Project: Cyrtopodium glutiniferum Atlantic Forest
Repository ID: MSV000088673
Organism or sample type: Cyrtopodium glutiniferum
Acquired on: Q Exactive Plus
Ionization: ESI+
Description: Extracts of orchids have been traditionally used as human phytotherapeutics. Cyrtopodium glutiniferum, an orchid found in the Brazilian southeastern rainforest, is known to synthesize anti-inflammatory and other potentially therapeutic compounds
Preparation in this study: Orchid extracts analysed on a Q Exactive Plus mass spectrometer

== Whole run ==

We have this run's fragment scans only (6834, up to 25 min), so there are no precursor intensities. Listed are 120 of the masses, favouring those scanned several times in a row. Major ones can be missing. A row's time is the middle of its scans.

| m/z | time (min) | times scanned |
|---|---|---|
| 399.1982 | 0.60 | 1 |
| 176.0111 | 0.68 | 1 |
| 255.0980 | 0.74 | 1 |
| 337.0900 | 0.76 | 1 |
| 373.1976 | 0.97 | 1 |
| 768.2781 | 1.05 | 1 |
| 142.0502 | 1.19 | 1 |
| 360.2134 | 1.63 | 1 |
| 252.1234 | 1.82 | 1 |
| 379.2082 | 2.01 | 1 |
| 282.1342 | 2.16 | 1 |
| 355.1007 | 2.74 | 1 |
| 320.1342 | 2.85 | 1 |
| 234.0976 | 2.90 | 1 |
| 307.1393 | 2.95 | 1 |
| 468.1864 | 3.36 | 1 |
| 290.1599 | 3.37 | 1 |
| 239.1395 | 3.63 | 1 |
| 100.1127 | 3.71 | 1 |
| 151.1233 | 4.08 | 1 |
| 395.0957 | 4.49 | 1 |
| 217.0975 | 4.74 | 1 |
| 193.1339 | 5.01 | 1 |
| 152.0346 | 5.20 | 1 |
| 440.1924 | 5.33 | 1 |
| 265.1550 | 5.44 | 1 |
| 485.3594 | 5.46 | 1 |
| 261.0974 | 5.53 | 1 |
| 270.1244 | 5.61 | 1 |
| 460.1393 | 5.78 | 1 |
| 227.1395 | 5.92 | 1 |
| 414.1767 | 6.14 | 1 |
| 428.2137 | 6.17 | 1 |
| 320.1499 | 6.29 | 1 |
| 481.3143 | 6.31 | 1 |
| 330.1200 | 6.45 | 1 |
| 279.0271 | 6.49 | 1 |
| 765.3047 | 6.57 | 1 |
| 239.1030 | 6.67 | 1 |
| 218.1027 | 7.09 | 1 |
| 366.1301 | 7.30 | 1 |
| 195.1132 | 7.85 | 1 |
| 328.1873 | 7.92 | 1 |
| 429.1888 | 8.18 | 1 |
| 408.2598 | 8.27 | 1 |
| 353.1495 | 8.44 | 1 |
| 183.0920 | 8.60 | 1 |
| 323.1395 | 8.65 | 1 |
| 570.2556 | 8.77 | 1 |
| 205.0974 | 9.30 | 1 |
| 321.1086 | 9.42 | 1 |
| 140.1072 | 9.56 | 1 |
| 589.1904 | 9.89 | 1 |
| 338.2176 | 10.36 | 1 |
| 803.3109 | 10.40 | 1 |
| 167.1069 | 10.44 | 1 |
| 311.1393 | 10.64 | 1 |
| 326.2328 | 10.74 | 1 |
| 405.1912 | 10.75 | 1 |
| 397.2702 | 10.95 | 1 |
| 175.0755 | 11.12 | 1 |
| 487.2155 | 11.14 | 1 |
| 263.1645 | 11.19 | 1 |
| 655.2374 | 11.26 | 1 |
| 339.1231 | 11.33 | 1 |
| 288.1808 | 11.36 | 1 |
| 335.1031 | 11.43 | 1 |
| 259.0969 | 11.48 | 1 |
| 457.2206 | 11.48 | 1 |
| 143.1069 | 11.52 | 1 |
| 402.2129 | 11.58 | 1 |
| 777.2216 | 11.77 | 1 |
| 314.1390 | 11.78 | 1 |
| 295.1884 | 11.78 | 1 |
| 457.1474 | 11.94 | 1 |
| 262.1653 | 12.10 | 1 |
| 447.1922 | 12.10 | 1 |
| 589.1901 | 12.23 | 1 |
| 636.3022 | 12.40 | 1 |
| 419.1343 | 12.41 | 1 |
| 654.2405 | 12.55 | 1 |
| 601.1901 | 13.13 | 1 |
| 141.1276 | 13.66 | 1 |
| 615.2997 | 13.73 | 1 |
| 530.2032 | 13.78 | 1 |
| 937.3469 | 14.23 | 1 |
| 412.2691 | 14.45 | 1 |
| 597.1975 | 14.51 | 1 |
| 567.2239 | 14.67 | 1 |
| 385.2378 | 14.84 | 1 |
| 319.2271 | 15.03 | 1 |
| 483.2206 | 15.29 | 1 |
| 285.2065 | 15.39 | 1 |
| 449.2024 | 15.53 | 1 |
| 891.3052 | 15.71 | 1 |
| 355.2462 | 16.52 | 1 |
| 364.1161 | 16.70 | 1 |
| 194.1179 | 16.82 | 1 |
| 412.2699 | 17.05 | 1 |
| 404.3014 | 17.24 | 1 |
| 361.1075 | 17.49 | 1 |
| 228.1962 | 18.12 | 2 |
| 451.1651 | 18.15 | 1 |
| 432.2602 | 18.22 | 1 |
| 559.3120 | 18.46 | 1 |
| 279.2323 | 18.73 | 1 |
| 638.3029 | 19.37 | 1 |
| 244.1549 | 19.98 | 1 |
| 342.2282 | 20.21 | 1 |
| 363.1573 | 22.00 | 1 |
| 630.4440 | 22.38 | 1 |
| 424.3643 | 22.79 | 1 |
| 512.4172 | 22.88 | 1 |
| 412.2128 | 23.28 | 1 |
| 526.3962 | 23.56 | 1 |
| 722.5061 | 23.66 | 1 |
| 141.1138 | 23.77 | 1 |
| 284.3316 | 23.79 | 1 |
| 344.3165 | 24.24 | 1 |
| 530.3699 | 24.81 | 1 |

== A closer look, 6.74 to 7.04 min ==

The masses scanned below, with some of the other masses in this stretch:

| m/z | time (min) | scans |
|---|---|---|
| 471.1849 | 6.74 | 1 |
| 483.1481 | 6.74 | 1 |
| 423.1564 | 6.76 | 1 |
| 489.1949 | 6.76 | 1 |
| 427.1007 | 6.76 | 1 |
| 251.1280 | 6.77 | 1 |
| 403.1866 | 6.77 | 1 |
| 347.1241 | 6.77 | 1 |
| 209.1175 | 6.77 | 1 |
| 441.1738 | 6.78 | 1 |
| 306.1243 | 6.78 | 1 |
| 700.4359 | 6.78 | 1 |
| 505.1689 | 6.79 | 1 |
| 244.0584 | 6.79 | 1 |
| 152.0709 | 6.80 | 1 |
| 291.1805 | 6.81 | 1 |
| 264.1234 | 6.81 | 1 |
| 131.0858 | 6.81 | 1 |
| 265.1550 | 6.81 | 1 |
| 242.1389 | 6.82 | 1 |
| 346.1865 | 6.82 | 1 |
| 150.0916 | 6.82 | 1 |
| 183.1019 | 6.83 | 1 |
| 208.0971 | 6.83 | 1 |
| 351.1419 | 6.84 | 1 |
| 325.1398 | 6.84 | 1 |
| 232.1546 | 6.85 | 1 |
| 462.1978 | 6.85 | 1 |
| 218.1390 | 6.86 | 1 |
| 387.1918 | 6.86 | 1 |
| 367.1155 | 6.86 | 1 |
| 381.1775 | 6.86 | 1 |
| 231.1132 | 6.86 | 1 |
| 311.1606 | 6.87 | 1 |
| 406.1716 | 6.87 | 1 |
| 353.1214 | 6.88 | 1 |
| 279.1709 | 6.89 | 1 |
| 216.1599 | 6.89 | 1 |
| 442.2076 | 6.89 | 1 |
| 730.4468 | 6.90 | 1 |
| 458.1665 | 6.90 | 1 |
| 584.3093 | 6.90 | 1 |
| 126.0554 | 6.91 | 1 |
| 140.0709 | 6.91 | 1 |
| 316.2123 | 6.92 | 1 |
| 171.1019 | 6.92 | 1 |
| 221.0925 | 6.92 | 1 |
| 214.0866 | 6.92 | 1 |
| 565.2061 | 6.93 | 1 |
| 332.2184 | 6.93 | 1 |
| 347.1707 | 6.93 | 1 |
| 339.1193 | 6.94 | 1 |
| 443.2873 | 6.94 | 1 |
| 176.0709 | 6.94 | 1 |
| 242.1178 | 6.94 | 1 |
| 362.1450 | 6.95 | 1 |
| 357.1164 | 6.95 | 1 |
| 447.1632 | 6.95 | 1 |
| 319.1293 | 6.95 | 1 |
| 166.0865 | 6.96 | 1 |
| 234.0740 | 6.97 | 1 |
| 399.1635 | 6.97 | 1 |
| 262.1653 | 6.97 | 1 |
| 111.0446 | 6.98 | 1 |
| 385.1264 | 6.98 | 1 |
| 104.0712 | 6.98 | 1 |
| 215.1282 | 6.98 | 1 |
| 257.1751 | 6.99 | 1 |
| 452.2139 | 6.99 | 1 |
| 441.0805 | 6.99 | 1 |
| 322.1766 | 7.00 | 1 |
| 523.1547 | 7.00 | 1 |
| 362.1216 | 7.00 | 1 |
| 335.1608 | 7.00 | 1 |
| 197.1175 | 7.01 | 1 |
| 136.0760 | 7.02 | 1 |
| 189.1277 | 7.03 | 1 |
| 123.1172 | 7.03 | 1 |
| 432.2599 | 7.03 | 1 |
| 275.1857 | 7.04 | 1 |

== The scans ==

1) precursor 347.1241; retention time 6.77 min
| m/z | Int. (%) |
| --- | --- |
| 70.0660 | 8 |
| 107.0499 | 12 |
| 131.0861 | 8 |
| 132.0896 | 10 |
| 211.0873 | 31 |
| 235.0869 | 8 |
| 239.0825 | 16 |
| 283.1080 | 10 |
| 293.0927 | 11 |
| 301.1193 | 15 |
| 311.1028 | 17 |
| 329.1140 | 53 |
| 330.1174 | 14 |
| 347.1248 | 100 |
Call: Ion C17H19N2O6+, likely [M+H]+ of C17H18N2O6; structure open.
Annotated peaks: 70.0660 = C4H8N+; 107.0499 = C7H7O+; 131.0861 = C10H11+; 211.0873 = C13H11N2O+; 235.0869 = C15H11N2O+; 239.0825 = C14H11N2O2+; 293.0927 = C17H13N2O3+; 301.1193 = C16H17N2O4+; 329.1140 = C17H17N2O5+; 347.1248 = C17H19N2O6+ (precursor)

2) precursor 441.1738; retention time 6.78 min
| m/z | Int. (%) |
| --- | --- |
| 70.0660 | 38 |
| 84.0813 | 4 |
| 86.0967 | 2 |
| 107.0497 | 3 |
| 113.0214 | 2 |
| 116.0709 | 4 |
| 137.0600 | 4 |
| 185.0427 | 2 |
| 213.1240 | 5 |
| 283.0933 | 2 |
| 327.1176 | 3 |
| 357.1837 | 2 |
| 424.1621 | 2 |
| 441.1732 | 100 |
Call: Small ions: 116.0709 C5H10NO2+, 107.0497 C7H7O+, 84.0813 C5H10N+. No confident formula. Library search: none.

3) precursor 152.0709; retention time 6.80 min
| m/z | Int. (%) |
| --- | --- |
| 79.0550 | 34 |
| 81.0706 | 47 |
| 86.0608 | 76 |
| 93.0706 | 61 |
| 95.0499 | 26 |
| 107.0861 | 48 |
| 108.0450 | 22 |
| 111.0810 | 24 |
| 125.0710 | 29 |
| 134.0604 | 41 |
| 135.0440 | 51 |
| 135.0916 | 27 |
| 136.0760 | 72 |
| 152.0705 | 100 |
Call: Ion formula C8H10NO2+; adduct and structure open.
Annotated peaks: 79.0550 = C6H7+; 81.0706 = C6H9+; 86.0608 = C4H8NO+; 93.0706 = C7H9+; 95.0499 = C6H7O+; 108.0450 = C6H6NO+; 134.0604 = C8H8NO+; 135.0440 = C8H7O2+; 152.0705 = C8H10NO2+ (precursor)

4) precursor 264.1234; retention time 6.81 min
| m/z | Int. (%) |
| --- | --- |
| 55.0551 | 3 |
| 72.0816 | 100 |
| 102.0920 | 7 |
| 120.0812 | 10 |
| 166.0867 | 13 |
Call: Ion formula C14H18NO4+; adduct and structure open. Likely class: Carboxylic acids and derivatives.
Annotated peaks: 72.0816 = C4H10N+; 102.0920 = C5H12NO+; 120.0812 = C8H10N+; 166.0867 = C9H12NO2+

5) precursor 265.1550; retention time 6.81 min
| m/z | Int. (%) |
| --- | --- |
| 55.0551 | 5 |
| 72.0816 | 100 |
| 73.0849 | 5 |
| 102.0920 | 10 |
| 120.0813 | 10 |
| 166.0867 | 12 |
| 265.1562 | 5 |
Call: Neutral formula C14H20N2O3 ([M+H]+); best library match Valylphenylalanine, SMILES CC(C)C(N)C(=O)NC(Cc1ccccc1)C(=O)O. Class: Organic acids and derivatives / Carboxylic acids and derivatives.
Annotated peaks: 55.0551 = C4H7+; 72.0816 = C4H10N+ valine immonium; 120.0813 = C8H10N+ phenylalanine immonium; 166.0867 = C9H12NO2+; 265.1562 = C14H21N2O3+ (precursor)

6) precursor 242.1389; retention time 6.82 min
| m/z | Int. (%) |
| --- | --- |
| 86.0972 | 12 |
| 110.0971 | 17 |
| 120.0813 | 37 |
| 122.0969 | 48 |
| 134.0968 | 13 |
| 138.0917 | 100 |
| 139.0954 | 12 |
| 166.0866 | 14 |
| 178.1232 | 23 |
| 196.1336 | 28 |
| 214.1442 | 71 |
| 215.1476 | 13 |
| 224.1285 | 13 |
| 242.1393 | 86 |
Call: Ion C12H20NO4+, likely [M+H]+ of C12H19NO4; structure open.
Annotated peaks: 86.0972 = C5H12N+; 110.0971 = C7H12N+; 120.0813 = C8H10N+; 122.0969 = C8H12N+; 134.0968 = C9H12N+; 138.0917 = C8H12NO+; 166.0866 = C9H12NO2+; 178.1232 = C11H16NO+; 196.1336 = C11H18NO2+; 214.1442 = C11H20NO3+; 224.1285 = C12H18NO3+; 242.1393 = C12H20NO4+ (precursor)

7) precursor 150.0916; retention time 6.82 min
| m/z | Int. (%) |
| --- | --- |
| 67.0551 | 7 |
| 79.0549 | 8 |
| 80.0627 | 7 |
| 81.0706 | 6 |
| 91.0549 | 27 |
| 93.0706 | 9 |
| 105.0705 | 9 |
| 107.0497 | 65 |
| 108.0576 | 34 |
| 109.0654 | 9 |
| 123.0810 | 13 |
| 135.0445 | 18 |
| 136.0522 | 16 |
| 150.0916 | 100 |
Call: Ion formula C9H12NO+; adduct and structure open.
Annotated peaks: 67.0551 = C5H7+; 79.0549 = C6H7+; 81.0706 = C6H9+; 91.0549 = C7H7+; 93.0706 = C7H9+; 105.0705 = C8H9+; 107.0497 = C7H7O+; 108.0576 = C7H8O+•; 109.0654 = C7H9O+; 123.0810 = C8H11O+; 150.0916 = C9H12NO+ (precursor)

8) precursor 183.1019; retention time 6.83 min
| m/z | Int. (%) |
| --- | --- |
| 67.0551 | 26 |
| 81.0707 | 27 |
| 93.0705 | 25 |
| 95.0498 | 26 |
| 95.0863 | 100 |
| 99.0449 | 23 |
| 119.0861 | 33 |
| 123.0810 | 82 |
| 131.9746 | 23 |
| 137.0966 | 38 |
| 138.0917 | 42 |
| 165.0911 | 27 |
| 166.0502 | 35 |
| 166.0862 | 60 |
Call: Mass differences fit H2O to 165.0911, CH2O2 to 137.0966, C2H4O2 to 123.0810, CH2O2 + H2O to 119.0861. Small ions: 138.0917 C8H12NO+, 137.0966 C9H13O+, 123.0810 C8H11O+, 119.0861 C9H11+, 99.0449 C5H7O2+, 95.0863 C7H11+, 95.0498 C6H7O+, 93.0705 C7H9+, 81.0707 C6H9+, 67.0551 C5H7+. No confident formula. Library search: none.

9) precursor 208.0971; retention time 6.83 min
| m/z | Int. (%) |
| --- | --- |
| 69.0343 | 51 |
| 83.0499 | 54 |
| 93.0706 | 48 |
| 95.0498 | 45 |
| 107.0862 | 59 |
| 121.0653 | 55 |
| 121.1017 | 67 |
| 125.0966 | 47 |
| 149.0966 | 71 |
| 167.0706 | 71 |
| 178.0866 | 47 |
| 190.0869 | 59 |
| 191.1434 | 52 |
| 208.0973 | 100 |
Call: Ion formula C11H14NO3+; adduct and structure open.
Annotated peaks: 69.0343 = C4H5O+; 83.0499 = C5H7O+; 93.0706 = C7H9+; 95.0498 = C6H7O+; 107.0862 = C8H11+; 121.0653 = C8H9O+; 121.1017 = C9H13+; 125.0966 = C8H13O+; 149.0966 = C10H13O+; 167.0706 = C9H11O3+; 178.0866 = C10H12NO2+; 190.0869 = C11H12NO2+; 208.0973 = C11H14NO3+ (precursor)

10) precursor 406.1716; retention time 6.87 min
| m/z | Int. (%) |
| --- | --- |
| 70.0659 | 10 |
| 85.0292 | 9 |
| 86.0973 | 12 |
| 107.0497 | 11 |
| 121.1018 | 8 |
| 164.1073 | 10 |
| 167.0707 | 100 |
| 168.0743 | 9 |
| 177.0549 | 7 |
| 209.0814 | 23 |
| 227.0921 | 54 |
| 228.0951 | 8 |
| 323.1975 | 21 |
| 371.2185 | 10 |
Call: Ion C17H28NO10+, likely [M+NH4]+ of C17H24O10; structure open.
Annotated peaks: 85.0292 = C4H5O2+; 107.0497 = C7H7O+; 121.1018 = C9H13+; 164.1073 = C10H14NO+; 167.0707 = C9H11O3+; 177.0549 = C10H9O3+; 209.0814 = C11H13O4+; 227.0921 = C11H15O5+

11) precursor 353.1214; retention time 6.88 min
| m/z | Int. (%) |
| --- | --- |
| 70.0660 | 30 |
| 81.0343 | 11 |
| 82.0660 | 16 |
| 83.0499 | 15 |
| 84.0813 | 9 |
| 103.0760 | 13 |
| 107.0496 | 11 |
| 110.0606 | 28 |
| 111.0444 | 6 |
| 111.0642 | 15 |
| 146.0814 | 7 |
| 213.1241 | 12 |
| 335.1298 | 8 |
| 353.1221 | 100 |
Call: Small ions: 146.0814 C6H12NO3+, 111.0444 C6H7O2+, 110.0606 C6H8NO+, 107.0496 C7H7O+, 103.0760 C5H11O2+, 84.0813 C5H10N+, 83.0499 C5H7O+, 82.0660 C5H8N+, 81.0343 C5H5O+, 70.0660 C4H8N+. Often a marker: 84.0813 (lysine or pipecolate immonium), 70.0660 (proline immonium); isomers are possible. No confident formula. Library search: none.

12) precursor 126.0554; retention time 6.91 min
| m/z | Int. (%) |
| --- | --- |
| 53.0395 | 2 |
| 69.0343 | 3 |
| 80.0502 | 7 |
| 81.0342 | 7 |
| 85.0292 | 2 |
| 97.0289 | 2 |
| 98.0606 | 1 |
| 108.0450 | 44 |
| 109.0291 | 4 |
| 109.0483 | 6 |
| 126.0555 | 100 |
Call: Ion formula C6H8NO2+; adduct and structure open.
Annotated peaks: 53.0395 = C4H5+; 69.0343 = C4H5O+; 80.0502 = C5H6N+; 81.0342 = C5H5O+; 85.0292 = C4H5O2+; 108.0450 = C6H6NO+; 109.0291 = C6H5O2+; 126.0555 = C6H8NO2+ (precursor)

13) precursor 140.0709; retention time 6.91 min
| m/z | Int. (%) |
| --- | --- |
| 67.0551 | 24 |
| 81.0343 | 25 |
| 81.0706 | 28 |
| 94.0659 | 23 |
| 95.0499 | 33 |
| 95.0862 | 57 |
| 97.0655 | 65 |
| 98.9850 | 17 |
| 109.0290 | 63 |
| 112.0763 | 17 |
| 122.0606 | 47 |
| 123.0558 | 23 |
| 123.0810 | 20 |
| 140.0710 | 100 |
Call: Ion formula C7H10NO2+; adduct and structure open.
Annotated peaks: 67.0551 = C5H7+; 81.0343 = C5H5O+; 81.0706 = C6H9+; 94.0659 = C6H8N+; 95.0499 = C6H7O+; 97.0655 = C6H9O+; 109.0290 = C6H5O2+; 112.0763 = C6H10NO+; 122.0606 = C7H8NO+; 140.0710 = C7H10NO2+ (precursor)

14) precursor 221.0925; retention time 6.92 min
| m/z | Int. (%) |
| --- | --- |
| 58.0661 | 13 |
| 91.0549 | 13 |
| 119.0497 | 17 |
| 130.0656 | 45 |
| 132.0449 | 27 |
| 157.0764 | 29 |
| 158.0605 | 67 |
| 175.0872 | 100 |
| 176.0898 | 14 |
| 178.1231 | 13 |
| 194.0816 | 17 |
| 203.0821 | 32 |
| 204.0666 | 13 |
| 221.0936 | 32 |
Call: Ion formula C11H13N2O3+; adduct and structure open.
Annotated peaks: 58.0661 = C3H8N+; 91.0549 = C7H7+; 119.0497 = C8H7O+; 130.0656 = C9H8N+; 132.0449 = C8H6NO+; 157.0764 = C10H9N2+; 158.0605 = C10H8NO+; 175.0872 = C10H11N2O+; 194.0816 = C10H12NO3+; 203.0821 = C11H11N2O2+; 204.0666 = C11H10NO3+; 221.0936 = C11H13N2O3+ (precursor)

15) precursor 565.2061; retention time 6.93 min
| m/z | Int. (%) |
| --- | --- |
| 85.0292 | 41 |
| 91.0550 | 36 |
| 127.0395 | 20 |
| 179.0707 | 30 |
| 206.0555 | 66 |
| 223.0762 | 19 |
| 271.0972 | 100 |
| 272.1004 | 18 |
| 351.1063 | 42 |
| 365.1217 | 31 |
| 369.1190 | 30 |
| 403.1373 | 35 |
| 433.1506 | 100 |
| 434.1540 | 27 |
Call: Small ions: 127.0395 C6H7O3+, 91.0550 C7H7+, 85.0292 C4H5O2+. Often a marker: 91.0550 (benzyl or tropylium); isomers are possible. No confident formula. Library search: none.

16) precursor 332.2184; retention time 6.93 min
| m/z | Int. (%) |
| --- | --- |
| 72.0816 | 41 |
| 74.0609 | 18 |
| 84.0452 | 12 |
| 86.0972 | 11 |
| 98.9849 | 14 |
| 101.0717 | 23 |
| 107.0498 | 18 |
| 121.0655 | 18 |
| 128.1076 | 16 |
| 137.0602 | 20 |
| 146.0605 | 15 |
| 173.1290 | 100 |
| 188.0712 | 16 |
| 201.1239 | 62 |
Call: Ion formula probably C15H30N3O5+.
Annotated peaks: 72.0816 = C4H10N+; 74.0609 = C3H8NO+; 84.0452 = C4H6NO+; 86.0972 = C5H12N+; 101.0717 = C4H9N2O+; 107.0498 = C7H7O+; 121.0655 = C8H9O+; 128.1076 = C7H14NO+; 137.0602 = C8H9O2+; 146.0605 = C9H8NO+; 173.1290 = C8H17N2O2+; 201.1239 = C9H17N2O3+
Ranked candidates for C15H29N3O5 [M+H]+: 0.17 Ser-Ile-Ile, CCC(C)C(NC(=O)C(NC(=O)C(N)CO)C(C)CC)C(=O)O; 0.17 Thr-Val-Leu, CC(C)CC(NC(=O)C(NC(=O)C(N)C(C)O)C(C)C)C(=O)O; 0.05 Ser-Leu-Ile, CCC(C)C(NC(=O)C(CC(C)C)NC(=O)C(N)CO)C(=O)O; 0.05 Ser-Leu-Leu, CC(C)CC(NC(=O)C(CC(C)C)NC(=O)C(N)CO)C(=O)O; 0.04 Thr-Val-Ile, CCC(C)C(NC(=O)C(NC(=O)C(N)C(C)O)C(C)C)C(=O)O; 0.52 other

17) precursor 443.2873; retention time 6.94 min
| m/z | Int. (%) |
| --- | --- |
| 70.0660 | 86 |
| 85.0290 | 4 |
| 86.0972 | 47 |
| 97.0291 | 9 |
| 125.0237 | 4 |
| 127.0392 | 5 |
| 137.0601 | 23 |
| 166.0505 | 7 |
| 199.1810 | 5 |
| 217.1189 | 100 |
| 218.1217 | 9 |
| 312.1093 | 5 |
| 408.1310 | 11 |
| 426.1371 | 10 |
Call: Tentatively CCC(C)C(N)C(=O)NC(C(=O)N1CCCC1C(=O)NC(CC(C)C)C(=O)O)C(C)O or a related isomer (C21H38N4O6, [M+H]+).
Annotated peaks: 70.0660 = C4H8N+; 85.0290 = C4H5O2+; 86.0972 = C5H12N+; 97.0291 = C5H5O2+; 125.0237 = C6H5O3+; 127.0392 = C6H7O3+; 137.0601 = C8H9O2+; 166.0505 = C8H8NO3+; 199.1810 = C11H23N2O+; 217.1189 = C9H17N2O4+

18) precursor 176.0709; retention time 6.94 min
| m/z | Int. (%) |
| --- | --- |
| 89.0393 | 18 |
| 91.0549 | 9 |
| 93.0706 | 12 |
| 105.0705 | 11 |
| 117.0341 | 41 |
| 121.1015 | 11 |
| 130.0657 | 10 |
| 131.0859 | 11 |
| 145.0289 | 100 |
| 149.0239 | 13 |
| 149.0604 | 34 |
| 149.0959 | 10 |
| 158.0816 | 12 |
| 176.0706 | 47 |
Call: Likely Ferulamide, COc1cc(C=CC(N)=O)ccc1O or a close isomer (C10H11NO3, [M+H-H2O]+).
Annotated peaks: 89.0393 = C7H5+; 91.0549 = C7H7+; 93.0706 = C7H9+; 105.0705 = C8H9+; 117.0341 = C8H5O+; 130.0657 = C9H8N+; 145.0289 = C9H5O2+; 149.0604 = C9H9O2+; 176.0706 = C10H10NO2+ (precursor)
Ranked candidates for C10H11NO3 [M+H-H2O]+: 0.12 Ferulamide, COc1cc(C=CC(N)=O)ccc1O; 0.88 other

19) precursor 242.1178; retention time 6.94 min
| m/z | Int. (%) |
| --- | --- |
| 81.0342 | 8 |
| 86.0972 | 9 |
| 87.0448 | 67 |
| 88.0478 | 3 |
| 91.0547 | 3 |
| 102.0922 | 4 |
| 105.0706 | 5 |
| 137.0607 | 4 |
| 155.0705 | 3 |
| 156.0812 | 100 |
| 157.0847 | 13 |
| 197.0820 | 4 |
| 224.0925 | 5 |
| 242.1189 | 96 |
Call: Ion C15H16NO2+, likely [M]+ of C15H16NO2; structure open.
Annotated peaks: 81.0342 = C5H5O+; 87.0448 = C4H7O2+; 105.0706 = C8H9+; 156.0812 = C11H10N+; 242.1189 = C15H16NO2+ (precursor)

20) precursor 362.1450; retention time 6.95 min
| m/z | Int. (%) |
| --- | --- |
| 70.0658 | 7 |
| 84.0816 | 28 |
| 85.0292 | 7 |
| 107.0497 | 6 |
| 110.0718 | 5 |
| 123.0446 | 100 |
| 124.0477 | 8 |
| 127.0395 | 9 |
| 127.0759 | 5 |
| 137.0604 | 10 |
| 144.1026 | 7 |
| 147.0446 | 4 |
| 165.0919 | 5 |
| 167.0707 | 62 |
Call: Ion formula C15H24NO9+; adduct and structure open. Likely class: Organooxygen compounds.
Annotated peaks: 85.0292 = C4H5O2+; 107.0497 = C7H7O+; 123.0446 = C7H7O2+; 127.0395 = C6H7O3+; 127.0759 = C7H11O2+; 137.0604 = C8H9O2+; 147.0446 = C9H7O2+; 165.0919 = C10H13O2+; 167.0707 = C9H11O3+

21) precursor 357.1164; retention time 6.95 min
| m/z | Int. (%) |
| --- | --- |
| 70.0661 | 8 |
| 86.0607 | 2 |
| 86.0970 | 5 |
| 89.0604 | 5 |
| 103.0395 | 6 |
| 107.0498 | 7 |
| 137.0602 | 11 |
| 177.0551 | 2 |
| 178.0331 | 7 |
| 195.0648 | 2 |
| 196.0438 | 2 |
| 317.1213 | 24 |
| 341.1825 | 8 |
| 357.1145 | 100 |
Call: Small ions: 107.0498 C7H7O+, 103.0395 C4H7O3+, 89.0604 C4H9O2+, 86.0970 C5H12N+, 86.0607 C4H8NO+. Often a marker: 89.0604 (polyethylene glycol unit), 86.0970 (leucine or isoleucine immonium); isomers are possible. No confident formula. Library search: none.

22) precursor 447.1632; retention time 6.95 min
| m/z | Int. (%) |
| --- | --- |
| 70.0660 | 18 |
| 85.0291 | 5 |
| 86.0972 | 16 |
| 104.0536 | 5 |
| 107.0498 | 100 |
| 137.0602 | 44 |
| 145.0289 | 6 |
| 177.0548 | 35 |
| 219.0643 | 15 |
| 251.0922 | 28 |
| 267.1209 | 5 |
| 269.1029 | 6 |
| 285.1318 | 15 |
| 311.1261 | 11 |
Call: Small ions: 107.0498 C7H7O+, 86.0972 C5H12N+, 70.0660 C4H8N+. Often a marker: 86.0972 (leucine or isoleucine immonium), 70.0660 (proline immonium); isomers are possible. No confident formula. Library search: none.

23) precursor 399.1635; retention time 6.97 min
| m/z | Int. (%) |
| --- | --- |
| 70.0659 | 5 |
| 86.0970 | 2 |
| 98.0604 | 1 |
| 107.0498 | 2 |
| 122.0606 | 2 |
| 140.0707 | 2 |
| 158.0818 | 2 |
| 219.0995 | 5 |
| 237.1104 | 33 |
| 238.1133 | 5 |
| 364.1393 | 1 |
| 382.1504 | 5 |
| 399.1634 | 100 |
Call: Mass differences fit C6H10O5 to 237.1104, C6H12O6 to 219.0995. Small ions: 158.0818 C7H12NO3+, 107.0498 C7H7O+, 86.0970 C5H12N+, 70.0659 C4H8N+. No confident formula. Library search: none.

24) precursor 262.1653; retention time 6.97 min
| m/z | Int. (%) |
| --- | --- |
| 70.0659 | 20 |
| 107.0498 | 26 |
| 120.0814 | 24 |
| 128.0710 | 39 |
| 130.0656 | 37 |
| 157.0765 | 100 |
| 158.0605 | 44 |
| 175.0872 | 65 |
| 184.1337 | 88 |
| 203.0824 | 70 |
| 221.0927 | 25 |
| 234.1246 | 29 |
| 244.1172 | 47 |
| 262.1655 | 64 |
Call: Ion formula probably C12H24NO5+. A better scan would help confirm this.

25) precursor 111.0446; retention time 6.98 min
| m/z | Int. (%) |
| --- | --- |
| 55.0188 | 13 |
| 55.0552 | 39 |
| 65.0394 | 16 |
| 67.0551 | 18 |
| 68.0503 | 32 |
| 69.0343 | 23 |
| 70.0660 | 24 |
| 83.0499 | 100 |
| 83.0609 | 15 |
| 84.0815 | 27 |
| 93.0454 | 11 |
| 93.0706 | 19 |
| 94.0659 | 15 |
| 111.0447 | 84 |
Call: Mass differences fit CO to 83.0499, C2H2O to 69.0343, CO2 to 67.0551, CH2O2 to 65.0394. Small ions: 83.0499 C5H7O+. No confident formula. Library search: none.

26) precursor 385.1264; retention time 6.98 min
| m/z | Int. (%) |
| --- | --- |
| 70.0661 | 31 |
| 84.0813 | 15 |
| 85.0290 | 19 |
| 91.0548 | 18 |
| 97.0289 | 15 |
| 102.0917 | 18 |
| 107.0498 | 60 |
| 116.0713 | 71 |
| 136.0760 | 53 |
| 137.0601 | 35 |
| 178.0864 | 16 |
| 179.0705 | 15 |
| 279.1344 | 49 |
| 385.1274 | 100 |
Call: Small ions: 136.0760 C8H10NO+, 116.0713 C5H10NO2+, 107.0498 C7H7O+, 102.0917 C5H12NO+, 97.0289 C5H5O2+, 91.0548 C7H7+, 85.0290 C4H5O2+, 84.0813 C5H10N+. Often a marker: 136.0760 (tyrosine immonium), 91.0548 (benzyl or tropylium), 84.0813 (lysine or pipecolate immonium); isomers are possible. No confident formula. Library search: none.

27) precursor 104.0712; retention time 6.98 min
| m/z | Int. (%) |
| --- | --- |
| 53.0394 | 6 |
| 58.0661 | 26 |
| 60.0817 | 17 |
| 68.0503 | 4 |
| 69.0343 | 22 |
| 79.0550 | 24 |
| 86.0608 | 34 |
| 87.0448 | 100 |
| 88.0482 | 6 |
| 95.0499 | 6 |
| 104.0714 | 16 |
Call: Ion C4H10NO2+, likely [M+H]+ of C4H9NO2; structure open.
Annotated peaks: 58.0661 = C3H8N+; 60.0817 = C3H10N+; 68.0503 = C4H6N+; 69.0343 = C4H5O+; 86.0608 = C4H8NO+; 87.0448 = C4H7O2+; 104.0714 = C4H10NO2+ (precursor)
Ranked candidates for C4H9NO2 [M+H]+: 0.13 gamma-Aminobutyric acid, NCCCC(=O)O; 0.87 other

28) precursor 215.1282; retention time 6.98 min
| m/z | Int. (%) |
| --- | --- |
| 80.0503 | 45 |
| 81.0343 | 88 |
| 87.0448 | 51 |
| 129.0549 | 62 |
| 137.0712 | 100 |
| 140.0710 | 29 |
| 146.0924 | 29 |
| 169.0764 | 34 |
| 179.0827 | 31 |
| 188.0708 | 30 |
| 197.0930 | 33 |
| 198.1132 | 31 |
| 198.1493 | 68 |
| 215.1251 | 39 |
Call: Small ions: 140.0710 C7H10NO2+, 129.0549 C6H9O3+, 87.0448 C4H7O2+, 81.0343 C5H5O+, 80.0503 C5H6N+. No confident formula. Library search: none.

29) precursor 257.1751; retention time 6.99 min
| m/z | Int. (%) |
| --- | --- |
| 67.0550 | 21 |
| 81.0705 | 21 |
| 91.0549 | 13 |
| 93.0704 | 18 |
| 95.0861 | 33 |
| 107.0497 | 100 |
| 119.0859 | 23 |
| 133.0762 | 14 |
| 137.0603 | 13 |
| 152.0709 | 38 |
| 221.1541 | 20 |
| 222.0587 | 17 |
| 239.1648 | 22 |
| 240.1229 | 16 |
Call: Ion C14H25O4+, likely [M+H]+ of C14H24O4; structure open.
Annotated peaks: 67.0550 = C5H7+; 81.0705 = C6H9+; 91.0549 = C7H7+; 93.0704 = C7H9+; 95.0861 = C7H11+; 107.0497 = C7H7O+; 119.0859 = C9H11+; 137.0603 = C8H9O2+; 221.1541 = C14H21O2+; 239.1648 = C14H23O3+

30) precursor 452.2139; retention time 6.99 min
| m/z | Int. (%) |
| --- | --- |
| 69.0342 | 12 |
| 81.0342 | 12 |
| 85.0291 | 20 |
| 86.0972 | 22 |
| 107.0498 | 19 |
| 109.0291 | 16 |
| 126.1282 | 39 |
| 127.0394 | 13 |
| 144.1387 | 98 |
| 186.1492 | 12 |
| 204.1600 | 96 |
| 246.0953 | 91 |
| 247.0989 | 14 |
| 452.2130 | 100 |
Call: Ion formula probably C19H34NO11+. This ion alone may not settle the call.
Annotated peaks: 69.0342 = C4H5O+; 81.0342 = C5H5O+; 85.0291 = C4H5O2+; 86.0972 = C5H12N+; 107.0498 = C7H7O+; 109.0291 = C6H5O2+; 126.1282 = C8H16N+; 127.0394 = C6H7O3+; 144.1387 = C8H18NO+; 186.1492 = C10H20NO2+; 204.1600 = C10H22NO3+; 452.2130 = C19H34NO11+ (precursor)

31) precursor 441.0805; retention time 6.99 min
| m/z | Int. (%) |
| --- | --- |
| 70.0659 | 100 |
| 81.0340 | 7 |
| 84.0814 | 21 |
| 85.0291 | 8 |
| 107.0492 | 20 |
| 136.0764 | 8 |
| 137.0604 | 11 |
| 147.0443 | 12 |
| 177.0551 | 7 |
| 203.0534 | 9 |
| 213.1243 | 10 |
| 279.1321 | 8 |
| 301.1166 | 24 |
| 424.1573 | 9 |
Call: Small ions: 137.0604 C8H9O2+, 136.0764 C8H10NO+, 107.0492 C7H7O+, 85.0291 C4H5O2+, 84.0814 C5H10N+, 81.0340 C5H5O+, 70.0659 C4H8N+. Often a marker: 84.0814 (lysine or pipecolate immonium), 70.0659 (proline immonium); isomers are possible. No confident formula. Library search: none.

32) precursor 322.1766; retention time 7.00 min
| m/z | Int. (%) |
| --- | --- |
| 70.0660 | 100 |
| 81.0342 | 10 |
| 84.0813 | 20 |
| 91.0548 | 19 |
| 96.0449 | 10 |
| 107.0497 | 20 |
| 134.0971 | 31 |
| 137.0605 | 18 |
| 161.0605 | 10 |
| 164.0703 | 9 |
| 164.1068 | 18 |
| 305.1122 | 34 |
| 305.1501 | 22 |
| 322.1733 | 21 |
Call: Ion C16H24N3O4+, likely [M+NH4]+ of C16H20N2O4; structure open.
Annotated peaks: 70.0660 = C4H8N+; 81.0342 = C5H5O+; 84.0813 = C5H10N+; 91.0548 = C7H7+; 96.0449 = C5H6NO+; 107.0497 = C7H7O+; 134.0971 = C9H12N+; 137.0605 = C8H9O2+; 161.0605 = C10H9O2+

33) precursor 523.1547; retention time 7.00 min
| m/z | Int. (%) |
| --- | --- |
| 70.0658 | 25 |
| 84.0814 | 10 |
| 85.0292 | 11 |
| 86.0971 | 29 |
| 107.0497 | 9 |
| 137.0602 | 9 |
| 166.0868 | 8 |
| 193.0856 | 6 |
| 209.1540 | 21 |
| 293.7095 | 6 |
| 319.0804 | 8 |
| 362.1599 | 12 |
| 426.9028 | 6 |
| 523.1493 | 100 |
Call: Small ions: 107.0497 C7H7O+, 86.0971 C5H12N+, 85.0292 C4H5O2+, 84.0814 C5H10N+, 70.0658 C4H8N+. Often a marker: 86.0971 (leucine or isoleucine immonium), 84.0814 (lysine or pipecolate immonium), 70.0658 (proline immonium); isomers are possible. No confident formula. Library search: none.

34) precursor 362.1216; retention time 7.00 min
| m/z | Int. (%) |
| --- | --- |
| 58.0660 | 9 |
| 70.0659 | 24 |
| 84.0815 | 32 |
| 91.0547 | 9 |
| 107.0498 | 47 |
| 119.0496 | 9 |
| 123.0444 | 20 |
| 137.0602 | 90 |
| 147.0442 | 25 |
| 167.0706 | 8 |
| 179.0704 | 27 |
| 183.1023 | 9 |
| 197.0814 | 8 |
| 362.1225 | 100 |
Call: Ion formula probably C16H21NNaO7+. This ion alone may not settle the call.
Annotated peaks: 58.0660 = C3H8N+; 70.0659 = C4H8N+; 84.0815 = C5H10N+; 91.0547 = C7H7+; 107.0498 = C7H7O+; 119.0496 = C8H7O+; 123.0444 = C7H7O2+; 137.0602 = C8H9O2+; 147.0442 = C9H7O2+; 167.0706 = C9H11O3+; 179.0704 = C10H11O3+; 183.1023 = C10H15O3+; 197.0814 = C10H13O4+; 362.1225 = C16H21NNaO7+ (precursor)

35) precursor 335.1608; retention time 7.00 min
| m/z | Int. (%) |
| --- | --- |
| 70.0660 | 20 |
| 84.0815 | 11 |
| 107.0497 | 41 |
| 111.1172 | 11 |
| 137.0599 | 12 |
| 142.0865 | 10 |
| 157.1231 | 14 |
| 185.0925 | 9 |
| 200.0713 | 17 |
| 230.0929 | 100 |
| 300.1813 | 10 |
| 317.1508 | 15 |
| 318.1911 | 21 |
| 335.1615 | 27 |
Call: Ion formula probably C17H23N2O5+. This ion alone may not settle the call.
Annotated peaks: 70.0660 = C4H8N+; 84.0815 = C5H10N+; 107.0497 = C7H7O+; 111.1172 = C8H15+; 137.0599 = C8H9O2+; 142.0865 = C7H12NO2+; 157.1231 = C9H17O2+; 185.0925 = C8H13N2O3+; 200.0713 = C12H10NO2+; 317.1508 = C17H21N2O4+; 335.1615 = C17H23N2O5+ (precursor)

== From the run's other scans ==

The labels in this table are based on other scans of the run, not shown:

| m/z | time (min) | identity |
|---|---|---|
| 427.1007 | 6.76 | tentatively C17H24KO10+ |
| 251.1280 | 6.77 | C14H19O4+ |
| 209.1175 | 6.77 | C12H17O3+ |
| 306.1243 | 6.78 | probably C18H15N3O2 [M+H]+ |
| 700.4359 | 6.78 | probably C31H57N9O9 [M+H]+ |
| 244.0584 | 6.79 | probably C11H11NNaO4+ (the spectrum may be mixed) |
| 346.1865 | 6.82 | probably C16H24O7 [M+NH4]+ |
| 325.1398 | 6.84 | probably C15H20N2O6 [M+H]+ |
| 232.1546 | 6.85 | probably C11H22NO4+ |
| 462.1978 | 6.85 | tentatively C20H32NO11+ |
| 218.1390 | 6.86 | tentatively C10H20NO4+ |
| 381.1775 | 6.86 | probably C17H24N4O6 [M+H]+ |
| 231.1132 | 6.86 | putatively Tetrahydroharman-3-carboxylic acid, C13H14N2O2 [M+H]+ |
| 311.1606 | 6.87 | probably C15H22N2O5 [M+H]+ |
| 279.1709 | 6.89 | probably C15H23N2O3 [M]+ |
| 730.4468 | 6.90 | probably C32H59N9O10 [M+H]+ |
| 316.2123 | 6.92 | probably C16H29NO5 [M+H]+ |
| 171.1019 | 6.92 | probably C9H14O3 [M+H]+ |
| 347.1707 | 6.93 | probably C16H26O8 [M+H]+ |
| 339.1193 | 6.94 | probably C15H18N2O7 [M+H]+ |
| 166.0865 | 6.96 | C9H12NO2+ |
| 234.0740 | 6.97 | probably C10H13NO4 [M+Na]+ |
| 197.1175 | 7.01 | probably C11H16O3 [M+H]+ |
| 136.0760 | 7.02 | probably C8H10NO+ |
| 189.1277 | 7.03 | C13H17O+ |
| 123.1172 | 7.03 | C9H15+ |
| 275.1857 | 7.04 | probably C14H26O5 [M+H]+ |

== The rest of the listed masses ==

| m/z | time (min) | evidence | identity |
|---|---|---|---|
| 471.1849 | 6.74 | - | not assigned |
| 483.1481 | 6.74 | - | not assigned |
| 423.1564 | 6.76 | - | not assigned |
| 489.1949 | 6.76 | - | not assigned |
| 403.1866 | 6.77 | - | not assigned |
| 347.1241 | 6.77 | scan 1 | probably C17H18N2O6 [M+H]+ |
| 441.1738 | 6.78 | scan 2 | not assigned |
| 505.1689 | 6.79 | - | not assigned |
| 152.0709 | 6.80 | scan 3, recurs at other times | C8H10NO2+ (perhaps background, or a peak's tail) |
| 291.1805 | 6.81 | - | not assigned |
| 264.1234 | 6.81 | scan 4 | C14H18NO4+ |
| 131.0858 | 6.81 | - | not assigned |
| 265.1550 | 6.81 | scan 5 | putatively Valylphenylalanine, C14H20N2O3 [M+H]+ |
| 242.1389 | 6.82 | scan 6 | probably C12H19NO4 [M+H]+ |
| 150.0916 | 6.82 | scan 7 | C9H12NO+ |
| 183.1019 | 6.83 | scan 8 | not assigned |
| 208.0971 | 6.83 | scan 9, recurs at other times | C11H14NO3+ (perhaps background, or a peak's tail) |
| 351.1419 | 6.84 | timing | probably [M+Na]+ of the molecule that gives 346.1865 (C16H24O7) |
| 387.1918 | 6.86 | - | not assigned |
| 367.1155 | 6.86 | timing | probably [M+K]+ of the molecule that gives 346.1865 (C16H24O7) |
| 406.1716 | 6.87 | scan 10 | probably C17H24O10 [M+NH4]+ |
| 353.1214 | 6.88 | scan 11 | not assigned |
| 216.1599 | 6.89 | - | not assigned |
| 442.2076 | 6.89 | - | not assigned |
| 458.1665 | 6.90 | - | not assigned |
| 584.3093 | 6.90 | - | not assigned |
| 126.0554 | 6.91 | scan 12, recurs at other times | C6H8NO2+ (perhaps background, or a peak's tail) |
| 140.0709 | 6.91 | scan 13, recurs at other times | C7H10NO2+ (perhaps background, or a peak's tail) |
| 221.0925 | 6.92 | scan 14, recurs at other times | C11H13N2O3+ (perhaps background, or a peak's tail) |
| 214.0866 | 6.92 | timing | probably [M+H-NH3]+ of the molecule that gives 231.1132 (putatively Tetrahydroharman-3-carboxylic acid) |
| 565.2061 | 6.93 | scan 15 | not assigned |
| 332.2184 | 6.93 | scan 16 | tentatively C15H30N3O5+ |
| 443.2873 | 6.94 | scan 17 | tentatively CCC(C)C(N)C(=O)NC(C(=O)N1CCCC1C(=O)NC(CC(C)C)C(=O)O)C(C)O or an isomer, C21H38N4O6 [M+H]+ |
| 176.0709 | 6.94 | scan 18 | likely Ferulamide or an isomer, C10H11NO3 [M+H-H2O]+ |
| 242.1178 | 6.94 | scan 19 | probably C15H16NO2 [M]+ |
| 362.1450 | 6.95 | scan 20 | C15H24NO9+ |
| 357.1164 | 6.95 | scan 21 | not assigned |
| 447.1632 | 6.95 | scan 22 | not assigned |
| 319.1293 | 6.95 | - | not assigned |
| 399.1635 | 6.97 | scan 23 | not assigned |
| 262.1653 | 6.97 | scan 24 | tentatively C12H24NO5+ |
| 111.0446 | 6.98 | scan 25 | not assigned |
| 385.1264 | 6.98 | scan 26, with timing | probably [M+K]+ of the molecule that gives 347.1707 (C16H26O8) |
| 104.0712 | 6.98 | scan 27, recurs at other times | probably C4H9NO2 [M+H]+ (perhaps background, or a peak's tail) |
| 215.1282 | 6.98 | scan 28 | not assigned |
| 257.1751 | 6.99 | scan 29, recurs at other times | probably C14H24O4 [M+H]+ (perhaps background, or a peak's tail) |
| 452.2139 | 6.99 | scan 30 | tentatively C19H34NO11+ |
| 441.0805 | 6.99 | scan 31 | not assigned |
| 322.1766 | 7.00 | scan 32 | probably C16H20N2O4 [M+NH4]+ |
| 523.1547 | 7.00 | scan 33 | not assigned |
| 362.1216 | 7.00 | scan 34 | tentatively C16H21NNaO7+ |
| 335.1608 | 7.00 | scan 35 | tentatively C17H23N2O5+ |
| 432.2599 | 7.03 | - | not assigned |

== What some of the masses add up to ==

- At 6.82 min, 3 masses probably come from one molecule, C16H24O7: 346.1865 [M+NH4]+, 351.1419 [M+Na]+ and 367.1155 [M+K]+.
- At 6.86 min, 2 masses probably come from one molecule, putatively Tetrahydroharman-3-carboxylic acid (C13H14N2O2): 231.1132 [M+H]+ and 214.0866 [M+H-NH3]+.
- At 6.93 min, 2 masses probably come from one molecule, C16H26O8: 347.1707 [M+H]+ and 385.1264 [M+K]+.